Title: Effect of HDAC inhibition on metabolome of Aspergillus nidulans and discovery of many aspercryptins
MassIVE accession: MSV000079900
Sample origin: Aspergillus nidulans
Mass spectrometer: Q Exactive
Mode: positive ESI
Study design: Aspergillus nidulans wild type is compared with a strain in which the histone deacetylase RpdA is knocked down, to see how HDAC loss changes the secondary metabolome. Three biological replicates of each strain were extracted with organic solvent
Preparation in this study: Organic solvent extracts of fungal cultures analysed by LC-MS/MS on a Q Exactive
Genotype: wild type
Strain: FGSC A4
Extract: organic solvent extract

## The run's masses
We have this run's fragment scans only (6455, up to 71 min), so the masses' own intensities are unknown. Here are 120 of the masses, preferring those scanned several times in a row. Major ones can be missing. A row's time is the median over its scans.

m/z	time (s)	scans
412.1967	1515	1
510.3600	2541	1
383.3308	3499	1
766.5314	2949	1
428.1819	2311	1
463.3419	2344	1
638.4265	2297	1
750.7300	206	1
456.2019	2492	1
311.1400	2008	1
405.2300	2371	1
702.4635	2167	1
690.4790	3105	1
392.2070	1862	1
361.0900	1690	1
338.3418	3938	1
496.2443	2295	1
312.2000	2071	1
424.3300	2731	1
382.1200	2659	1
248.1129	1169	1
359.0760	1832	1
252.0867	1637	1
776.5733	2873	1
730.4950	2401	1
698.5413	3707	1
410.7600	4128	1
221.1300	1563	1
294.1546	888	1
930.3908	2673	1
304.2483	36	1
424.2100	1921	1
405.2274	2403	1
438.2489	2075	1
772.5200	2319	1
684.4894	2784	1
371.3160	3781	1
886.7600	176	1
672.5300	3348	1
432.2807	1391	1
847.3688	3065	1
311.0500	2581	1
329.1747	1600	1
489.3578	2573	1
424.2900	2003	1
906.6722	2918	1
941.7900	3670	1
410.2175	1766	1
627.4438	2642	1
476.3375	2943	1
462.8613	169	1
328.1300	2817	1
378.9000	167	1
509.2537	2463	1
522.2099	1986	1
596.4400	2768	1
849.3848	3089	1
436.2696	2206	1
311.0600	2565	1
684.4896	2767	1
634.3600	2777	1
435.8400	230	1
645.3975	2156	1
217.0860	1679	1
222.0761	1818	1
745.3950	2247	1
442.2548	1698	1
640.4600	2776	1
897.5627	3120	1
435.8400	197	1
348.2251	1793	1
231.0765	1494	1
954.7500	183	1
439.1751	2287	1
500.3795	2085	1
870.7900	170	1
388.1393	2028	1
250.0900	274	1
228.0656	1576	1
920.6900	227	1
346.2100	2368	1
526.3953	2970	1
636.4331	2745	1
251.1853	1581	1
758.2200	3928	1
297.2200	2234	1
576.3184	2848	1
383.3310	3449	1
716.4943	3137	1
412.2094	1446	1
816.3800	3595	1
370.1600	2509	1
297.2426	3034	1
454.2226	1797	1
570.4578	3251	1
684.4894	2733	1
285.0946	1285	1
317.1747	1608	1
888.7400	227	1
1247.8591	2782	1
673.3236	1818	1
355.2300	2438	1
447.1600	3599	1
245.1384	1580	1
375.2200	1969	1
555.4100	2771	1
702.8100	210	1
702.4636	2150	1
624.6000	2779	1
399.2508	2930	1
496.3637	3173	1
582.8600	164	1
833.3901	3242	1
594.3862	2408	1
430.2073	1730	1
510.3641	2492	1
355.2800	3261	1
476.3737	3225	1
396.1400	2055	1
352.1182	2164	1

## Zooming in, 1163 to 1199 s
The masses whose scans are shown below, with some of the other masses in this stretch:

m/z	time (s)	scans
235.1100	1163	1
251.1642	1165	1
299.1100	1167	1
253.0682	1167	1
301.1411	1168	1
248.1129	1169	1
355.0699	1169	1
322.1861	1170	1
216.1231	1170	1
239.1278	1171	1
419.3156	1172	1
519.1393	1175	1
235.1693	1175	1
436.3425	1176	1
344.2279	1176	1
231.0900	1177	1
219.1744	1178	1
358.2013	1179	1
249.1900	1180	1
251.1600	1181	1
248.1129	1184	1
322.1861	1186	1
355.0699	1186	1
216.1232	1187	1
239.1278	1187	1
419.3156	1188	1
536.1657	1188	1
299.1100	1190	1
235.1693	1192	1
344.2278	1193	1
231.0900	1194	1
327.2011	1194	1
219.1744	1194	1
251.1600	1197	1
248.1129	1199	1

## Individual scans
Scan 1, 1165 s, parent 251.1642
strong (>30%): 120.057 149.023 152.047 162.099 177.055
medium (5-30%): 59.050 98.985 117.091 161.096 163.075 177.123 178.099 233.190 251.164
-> Likely formula C15H22O3 ([M+H]+, ion C15H23O3+). Class: Benzene and substituted derivatives.
Peaks: 59.050: C3H7O+ loss of C12H16O2 | 117.091: C6H13O2+ loss of C9H10O | 120.057: C8H8O+• | 152.047: C8H8O3+• | 161.096: C11H13O+ loss of C4H10O2 | 163.075: C10H11O2+ loss of C5H12O | 178.099: C11H14O2+• | 251.164: C15H23O3+ precursor

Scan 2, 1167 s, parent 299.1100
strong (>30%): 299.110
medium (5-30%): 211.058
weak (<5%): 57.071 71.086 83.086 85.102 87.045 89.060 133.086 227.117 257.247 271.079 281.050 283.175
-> Likely Triethyl citrate, CCOC(=O)CC(O)(CC(=O)OCC)C(=O)OCC or a close isomer (C12H20O7, [M+Na]+).
Chance of each structure for C12H20O7 [M+Na]+: Triethyl citrate, CCOC(=O)CC(O)(CC(=O)OCC)C(=O)OCC: 28% | other: 72%
Peaks: 57.071: C4H9+ | 71.086: C5H11+ | 83.086: C6H11+ | 85.102: C6H13+ | 87.045: C4H7O2+ | 89.060: C4H9O2+ | 133.086: C6H13O3+ loss of C6H7NaO4 | 211.058: C8H12NaO5+ loss of C4H8O2 | 271.079: C10H16NaO7+ loss of C2H4 | 299.110: C12H20NaO7+ precursor

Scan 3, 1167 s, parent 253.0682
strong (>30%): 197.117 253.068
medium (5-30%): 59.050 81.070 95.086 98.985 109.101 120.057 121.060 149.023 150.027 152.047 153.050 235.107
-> Composition C10H14NaO6+; not identified further. This ion alone may not settle the call.

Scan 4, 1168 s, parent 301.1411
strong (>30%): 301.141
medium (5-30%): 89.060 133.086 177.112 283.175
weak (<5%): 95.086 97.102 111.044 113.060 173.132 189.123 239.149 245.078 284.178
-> Likely formula C16H22O4 ([M+Na]+, ion C16H22NaO4+). This scan alone may not settle the call.
Peaks: 95.086: C7H11+ | 97.102: C7H13+ | 111.044: C6H7O2+ loss of C10H15NaO2 | 113.060: C6H9O2+ loss of C10H13NaO2 | 173.132: C13H17+ loss of C3H5NaO4 | 245.078: C12H14NaO4+ loss of C4H8 | 301.141: C16H22NaO4+ precursor

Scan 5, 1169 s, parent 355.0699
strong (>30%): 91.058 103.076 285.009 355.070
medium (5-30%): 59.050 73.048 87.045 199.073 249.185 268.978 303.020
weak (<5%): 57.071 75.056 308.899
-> Low-mass fragments fit 103.076 C5H11O2+, 87.045 C4H7O2+, 75.056 C2H7N2O+, 59.050 C3H7O+, 57.071 C4H9+. Formula: undetermined. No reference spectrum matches.

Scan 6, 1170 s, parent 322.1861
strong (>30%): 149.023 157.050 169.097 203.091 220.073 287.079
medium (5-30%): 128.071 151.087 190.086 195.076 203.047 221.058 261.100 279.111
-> Composition C14H28NO7+; not identified further. This scan alone may not settle the call. Some main peaks are unassigned, so the spectrum may be mixed.

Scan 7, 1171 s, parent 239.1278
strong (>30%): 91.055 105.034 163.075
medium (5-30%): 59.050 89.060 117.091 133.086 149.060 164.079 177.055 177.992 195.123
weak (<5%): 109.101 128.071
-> Likely formula C13H18O4 ([M+H]+, ion C13H19O4+). Class: Benzene and substituted derivatives.
Peaks: 59.050: C3H7O+ loss of C10H12O3 | 89.060: C4H9O2+ loss of C9H10O2 | 91.055: C7H7+ loss of C6H12O4 | 105.034: C7H5O+ loss of C6H14O3 | 117.091: C6H13O2+ loss of C7H6O2 | 133.086: C6H13O3+ loss of C7H6O | 149.060: C9H9O2+ loss of C4H10O2 | 163.075: C10H11O2+ loss of C3H8O2 | 177.055: C10H9O3+

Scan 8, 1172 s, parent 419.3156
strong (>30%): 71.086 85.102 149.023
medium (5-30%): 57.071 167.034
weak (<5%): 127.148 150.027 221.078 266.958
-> Composition C26H43O4+; not identified further. Class: Benzene and substituted derivatives.
Peaks: 57.071: C4H9+ | 71.086: C5H11+ | 85.102: C6H13+ | 149.023: C8H5O3+ | 167.034: C8H7O4+

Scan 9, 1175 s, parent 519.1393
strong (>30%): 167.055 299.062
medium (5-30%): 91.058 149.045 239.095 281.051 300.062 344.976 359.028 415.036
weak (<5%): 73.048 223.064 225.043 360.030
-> Likely siloxane background ion.

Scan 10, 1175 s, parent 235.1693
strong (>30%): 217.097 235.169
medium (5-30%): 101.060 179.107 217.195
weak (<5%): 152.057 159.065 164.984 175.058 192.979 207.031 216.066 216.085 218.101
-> Likely formula C15H22O2 ([M+H]+, ion C15H23O2+).

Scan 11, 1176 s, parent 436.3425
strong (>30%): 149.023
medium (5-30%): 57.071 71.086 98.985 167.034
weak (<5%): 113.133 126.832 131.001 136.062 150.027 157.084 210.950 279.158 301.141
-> Likely formula C26H42O4 ([M+NH4]+, ion C26H46NO4+). Class: Benzene and substituted derivatives.
Chance of each structure for C26H42O4 [M+NH4]+: Dinonyl phthalate, CCCCCCCCCOC(=O)c1ccccc1C(=O)OCCCCCCCCC: 11% | Octyl decyl phthalate, CCCCCCCCCCOC(=O)c1ccccc1C(=O)OCCCCCCCC: 5% | 1-O-heptyl 2-O-undecyl benzene-1,2-dicarboxylate, CCCCCCCCCCCOC(=O)c1ccccc1C(=O)OCCCCCCC: 4% | bis(2-ethylheptyl) benzene-1,2-dicarboxylate, CCCCCC(CC)COC(=O)c1ccccc1C(=O)OCC(CC)CCCCC: 3% | other: 77%
Peaks: 57.071: C4H9+ | 71.086: C5H11+ | 149.023: C8H5O3+ | 167.034: C8H7O4+

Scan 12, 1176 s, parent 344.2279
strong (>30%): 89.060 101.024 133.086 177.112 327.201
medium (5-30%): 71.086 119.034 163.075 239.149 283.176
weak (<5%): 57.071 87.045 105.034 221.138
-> heptaethylene glycol, OCCOCCOCCOCCOCCOCCOCCO; C14H30O8, [M+NH4]+. No standard was run. Class: Organooxygen compounds.
Chance of each structure for C14H30O8 [M+NH4]+: heptaethylene glycol, OCCOCCOCCOCCOCCOCCOCCO: 93% | other: 7%
Peaks: 71.086: C5H11+ | 89.060: C4H9O2+ | 101.024: C4H5O3+ | 105.034: C7H5O+ | 119.034: C4H7O4+ | 133.086: C6H13O3+ | 163.075: C10H11O2+ | 177.112: C8H17O4+ | 239.149: C10H23O6+ loss of C4H11NO2 | 283.176: C12H27O7+ loss of C2H7NO | 327.201: C14H31O8+ loss of NH3

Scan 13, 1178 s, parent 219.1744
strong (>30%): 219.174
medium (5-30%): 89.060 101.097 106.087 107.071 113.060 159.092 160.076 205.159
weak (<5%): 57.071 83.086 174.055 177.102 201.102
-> Best ion formula, uncertain: C15H23O+.

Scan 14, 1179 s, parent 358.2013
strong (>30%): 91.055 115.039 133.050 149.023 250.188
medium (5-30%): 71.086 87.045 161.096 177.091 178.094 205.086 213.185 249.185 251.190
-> Likely formula C21H24O4 ([M+NH4]+, ion C21H28NO4+).
Peaks: 71.086: C5H11+ | 87.045: C4H7O2+ | 91.055: C7H7+ | 115.039: C5H7O3+ | 133.050: C5H9O4+ | 149.023: C8H5O3+ | 161.096: C11H13O+ loss of C10H15NO3 | 177.091: C11H13O2+ loss of C10H15NO2 | 205.086: C12H13O3+ loss of C9H15NO | 249.185: C16H25O2+ loss of C5H3NO2

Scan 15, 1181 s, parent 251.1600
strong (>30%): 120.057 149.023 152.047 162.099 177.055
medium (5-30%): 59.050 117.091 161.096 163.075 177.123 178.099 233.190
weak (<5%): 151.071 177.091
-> Best ion formula, uncertain: C10H23N2O5+. This spectrum alone may not be enough to confirm it. Some main peaks are unassigned, so the spectrum may be mixed.

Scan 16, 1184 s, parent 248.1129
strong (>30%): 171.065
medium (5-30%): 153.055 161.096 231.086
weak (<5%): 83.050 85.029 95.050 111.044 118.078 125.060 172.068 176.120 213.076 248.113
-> Likely formula C10H14O6 ([M+NH4]+, ion C10H18NO6+).
Chance of each structure for C10H14O6 [M+NH4]+: Protulactone A, CC(=O)OC(C)C1OC2CC(=O)OC2C1O: 11% | other: 89%
Peaks: 153.055: C8H9O3+ | 171.065: C8H11O4+ loss of C2H7NO2 | 231.086: C10H15O6+ loss of NH3 | 248.113: C10H18NO6+ precursor

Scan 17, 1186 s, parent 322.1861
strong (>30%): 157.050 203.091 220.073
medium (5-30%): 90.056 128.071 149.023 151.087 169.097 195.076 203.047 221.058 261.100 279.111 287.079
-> Likely formula C14H24O7 ([M+NH4]+, ion C14H28NO7+). This scan alone may not settle the call.
Chance of each structure for C14H24O7 [M+NH4]+: CCCCOC(=O)CC(O)(CC(=O)OCC)C(=O)OCC: 14% | triethyl 2-ethoxypropane-1,2,3-tricarboxylate, CCOC(=O)CC(CC(=O)OCC)(OCC)C(=O)OCC: 6% | diethyl 2-(diethoxymethyl)-3-formylbutanedioate, CCOC(=O)C(C=O)C(C(=O)OCC)C(OCC)OCC: 4% | other: 76%
Peaks: 149.023: C8H5O3+ | 157.050: C7H9O4+ | 203.091: C9H15O5+ loss of C5H13NO2

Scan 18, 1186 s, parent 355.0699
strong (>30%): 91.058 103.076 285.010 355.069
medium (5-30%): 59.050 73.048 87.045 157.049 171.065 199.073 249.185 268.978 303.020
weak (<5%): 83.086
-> Low-mass fragments fit 103.076 C5H11O2+, 87.045 C4H7O2+, 59.050 C3H7O+. Formula: undetermined. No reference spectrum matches.

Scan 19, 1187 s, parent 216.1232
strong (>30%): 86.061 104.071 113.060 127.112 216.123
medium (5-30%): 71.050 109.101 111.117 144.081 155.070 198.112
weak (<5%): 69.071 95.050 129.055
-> Composition C10H18NO4+; not identified further. Class: Carboxylic acids and derivatives.
Peaks: 69.071: C5H9+ loss of C5H9NO4 | 71.050: C4H7O+ loss of C6H11NO3 | 86.061: C4H8NO+ loss of C6H10O3 | 95.050: C6H7O+ loss of C4H11NO3 | 104.071: C4H10NO2+ loss of C6H8O2 | 109.101: C8H13+ loss of C2H5NO4 | 111.117: C8H15+ loss of C2H3NO4 | 113.060: C6H9O2+ loss of C4H9NO2 | 127.112: C8H15O+ loss of C2H3NO3 | 129.055: C6H9O3+ loss of C4H9NO | 144.081: C10H10N+ | 155.070: C8H11O3+ loss of C2H7NO | 198.112: C10H16NO3+ loss of H2O | 216.123: C10H18NO4+ precursor

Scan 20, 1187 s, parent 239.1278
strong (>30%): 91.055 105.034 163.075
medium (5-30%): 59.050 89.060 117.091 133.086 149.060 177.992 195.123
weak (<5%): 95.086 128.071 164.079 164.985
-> Likely formula C13H18O4 ([M+H]+, ion C13H19O4+). Class: Benzene and substituted derivatives.
Peaks: 59.050: C3H7O+ loss of C10H12O3 | 89.060: C4H9O2+ loss of C9H10O2 | 91.055: C7H7+ loss of C6H12O4 | 95.086: C7H11+ loss of C6H8O4 | 105.034: C7H5O+ loss of C6H14O3 | 117.091: C6H13O2+ loss of C7H6O2 | 133.086: C6H13O3+ loss of C7H6O | 149.060: C9H9O2+ loss of C4H10O2 | 163.075: C10H11O2+ loss of C3H8O2

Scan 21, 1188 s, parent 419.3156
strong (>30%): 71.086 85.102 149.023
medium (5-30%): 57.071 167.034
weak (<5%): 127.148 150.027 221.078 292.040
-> Composition C26H43O4+; not identified further. Class: Benzene and substituted derivatives.
Peaks: 57.071: C4H9+ | 71.086: C5H11+ | 85.102: C6H13+ | 149.023: C8H5O3+ | 167.034: C8H7O4+

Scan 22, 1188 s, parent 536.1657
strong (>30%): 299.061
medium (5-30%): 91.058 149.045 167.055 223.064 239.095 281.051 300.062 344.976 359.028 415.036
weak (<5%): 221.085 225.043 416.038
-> Likely siloxane background ion.

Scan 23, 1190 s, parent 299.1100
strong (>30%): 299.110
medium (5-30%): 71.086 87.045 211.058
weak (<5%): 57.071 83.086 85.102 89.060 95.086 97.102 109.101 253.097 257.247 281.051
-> Likely Triethyl citrate, CCOC(=O)CC(O)(CC(=O)OCC)C(=O)OCC or a close isomer (C12H20O7, [M+Na]+).
Chance of each structure for C12H20O7 [M+Na]+: Triethyl citrate, CCOC(=O)CC(O)(CC(=O)OCC)C(=O)OCC: 28% | other: 72%
Peaks: 57.071: C4H9+ | 71.086: C5H11+ | 83.086: C6H11+ | 85.102: C6H13+ | 87.045: C4H7O2+ | 89.060: C4H9O2+ | 95.086: C7H11+ | 97.102: C7H13+ | 109.101: C8H13+ loss of C4H7NaO7 | 211.058: C8H12NaO5+ loss of C4H8O2 | 299.110: C12H20NaO7+ precursor

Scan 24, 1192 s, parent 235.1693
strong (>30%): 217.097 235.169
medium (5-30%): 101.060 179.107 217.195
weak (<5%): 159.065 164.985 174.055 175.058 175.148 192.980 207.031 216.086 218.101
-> Likely formula C15H22O2 ([M+H]+, ion C15H23O2+).

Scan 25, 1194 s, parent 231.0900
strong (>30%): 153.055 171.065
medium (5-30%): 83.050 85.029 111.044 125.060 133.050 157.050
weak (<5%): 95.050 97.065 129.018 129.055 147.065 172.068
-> Low-mass fragments fit 111.044 C6H7O2+, 85.029 C4H5O2+, 83.050 C5H7O+. Formula: undetermined. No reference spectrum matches.

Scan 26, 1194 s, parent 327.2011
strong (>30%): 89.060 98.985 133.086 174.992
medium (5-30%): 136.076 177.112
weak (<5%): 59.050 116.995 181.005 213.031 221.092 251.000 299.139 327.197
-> Composition C14H31O8+; not identified further. Some main peaks are unassigned, so the spectrum may be mixed.

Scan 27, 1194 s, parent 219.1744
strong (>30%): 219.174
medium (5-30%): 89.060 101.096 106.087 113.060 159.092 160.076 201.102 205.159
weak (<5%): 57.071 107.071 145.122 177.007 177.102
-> Best ion formula, uncertain: C15H23O+.

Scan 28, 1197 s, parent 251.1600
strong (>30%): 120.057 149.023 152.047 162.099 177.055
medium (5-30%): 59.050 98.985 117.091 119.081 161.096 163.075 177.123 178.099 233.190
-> Best ion formula, uncertain: C10H23N2O5+. This spectrum alone may not be enough to confirm it. Some main peaks are unassigned, so the spectrum may be mixed.

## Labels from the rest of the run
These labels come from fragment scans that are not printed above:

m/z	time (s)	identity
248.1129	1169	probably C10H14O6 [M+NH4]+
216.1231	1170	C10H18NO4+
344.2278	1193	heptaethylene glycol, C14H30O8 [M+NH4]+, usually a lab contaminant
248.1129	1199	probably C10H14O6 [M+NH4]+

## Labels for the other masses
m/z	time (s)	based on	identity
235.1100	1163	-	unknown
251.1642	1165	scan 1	probably C15H22O3 [M+H]+
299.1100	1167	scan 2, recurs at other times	likely Triethyl citrate or an isomer, C12H20O7 [M+Na]+, usually a lab contaminant (perhaps background, or a peak's tail)
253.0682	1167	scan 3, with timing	probably [M+Na]+ of the molecule that gives 248.1129 (C10H14O6)
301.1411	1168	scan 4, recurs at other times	probably C16H22O4 [M+Na]+ (perhaps background, or a peak's tail)
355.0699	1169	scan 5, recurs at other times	unknown (perhaps background, or a peak's tail)
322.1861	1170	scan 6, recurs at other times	probably C14H28NO7+ (the spectrum may be mixed) (perhaps background, or a peak's tail)
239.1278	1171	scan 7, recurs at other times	probably C13H18O4 [M+H]+ (perhaps background, or a peak's tail)
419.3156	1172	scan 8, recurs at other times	C26H43O4+ (perhaps background, or a peak's tail)
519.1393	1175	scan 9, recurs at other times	probably a siloxane background ion (perhaps background, or a peak's tail)
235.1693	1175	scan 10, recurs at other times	probably C15H22O2 [M+H]+ (perhaps background, or a peak's tail)
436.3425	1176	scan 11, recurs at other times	probably C26H42O4 [M+NH4]+ (perhaps background, or a peak's tail)
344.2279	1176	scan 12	heptaethylene glycol, C14H30O8 [M+NH4]+, usually a lab contaminant
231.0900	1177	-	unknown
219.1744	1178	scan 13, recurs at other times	tentatively C15H23O+ (perhaps background, or a peak's tail)
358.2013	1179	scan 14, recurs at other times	probably C21H24O4 [M+NH4]+ (perhaps background, or a peak's tail)
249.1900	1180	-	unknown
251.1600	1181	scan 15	tentatively C10H23N2O5+ (the spectrum may be mixed)
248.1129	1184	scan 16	probably C10H14O6 [M+NH4]+
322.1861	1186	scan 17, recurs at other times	probably C14H24O7 [M+NH4]+ (perhaps background, or a peak's tail)
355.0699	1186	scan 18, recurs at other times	unknown (perhaps background, or a peak's tail)
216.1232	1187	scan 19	C10H18NO4+
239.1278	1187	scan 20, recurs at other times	probably C13H18O4 [M+H]+ (perhaps background, or a peak's tail)
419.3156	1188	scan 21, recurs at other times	C26H43O4+ (perhaps background, or a peak's tail)
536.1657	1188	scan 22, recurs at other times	probably a siloxane background ion (perhaps background, or a peak's tail)
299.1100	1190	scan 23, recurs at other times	likely Triethyl citrate or an isomer, C12H20O7 [M+Na]+, usually a lab contaminant (perhaps background, or a peak's tail)
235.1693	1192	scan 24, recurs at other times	probably C15H22O2 [M+H]+ (perhaps background, or a peak's tail)
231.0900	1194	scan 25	unknown
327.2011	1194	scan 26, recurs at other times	probably C14H31O8+ (the spectrum may be mixed) (perhaps background, or a peak's tail)
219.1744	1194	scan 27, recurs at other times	tentatively C15H23O+ (perhaps background, or a peak's tail)
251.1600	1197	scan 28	tentatively C10H23N2O5+ (the spectrum may be mixed)

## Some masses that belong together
- At 1169 s, 2 masses probably come from one molecule, C10H14O6: 248.1129 [M+NH4]+ and 253.0682 [M+Na]+.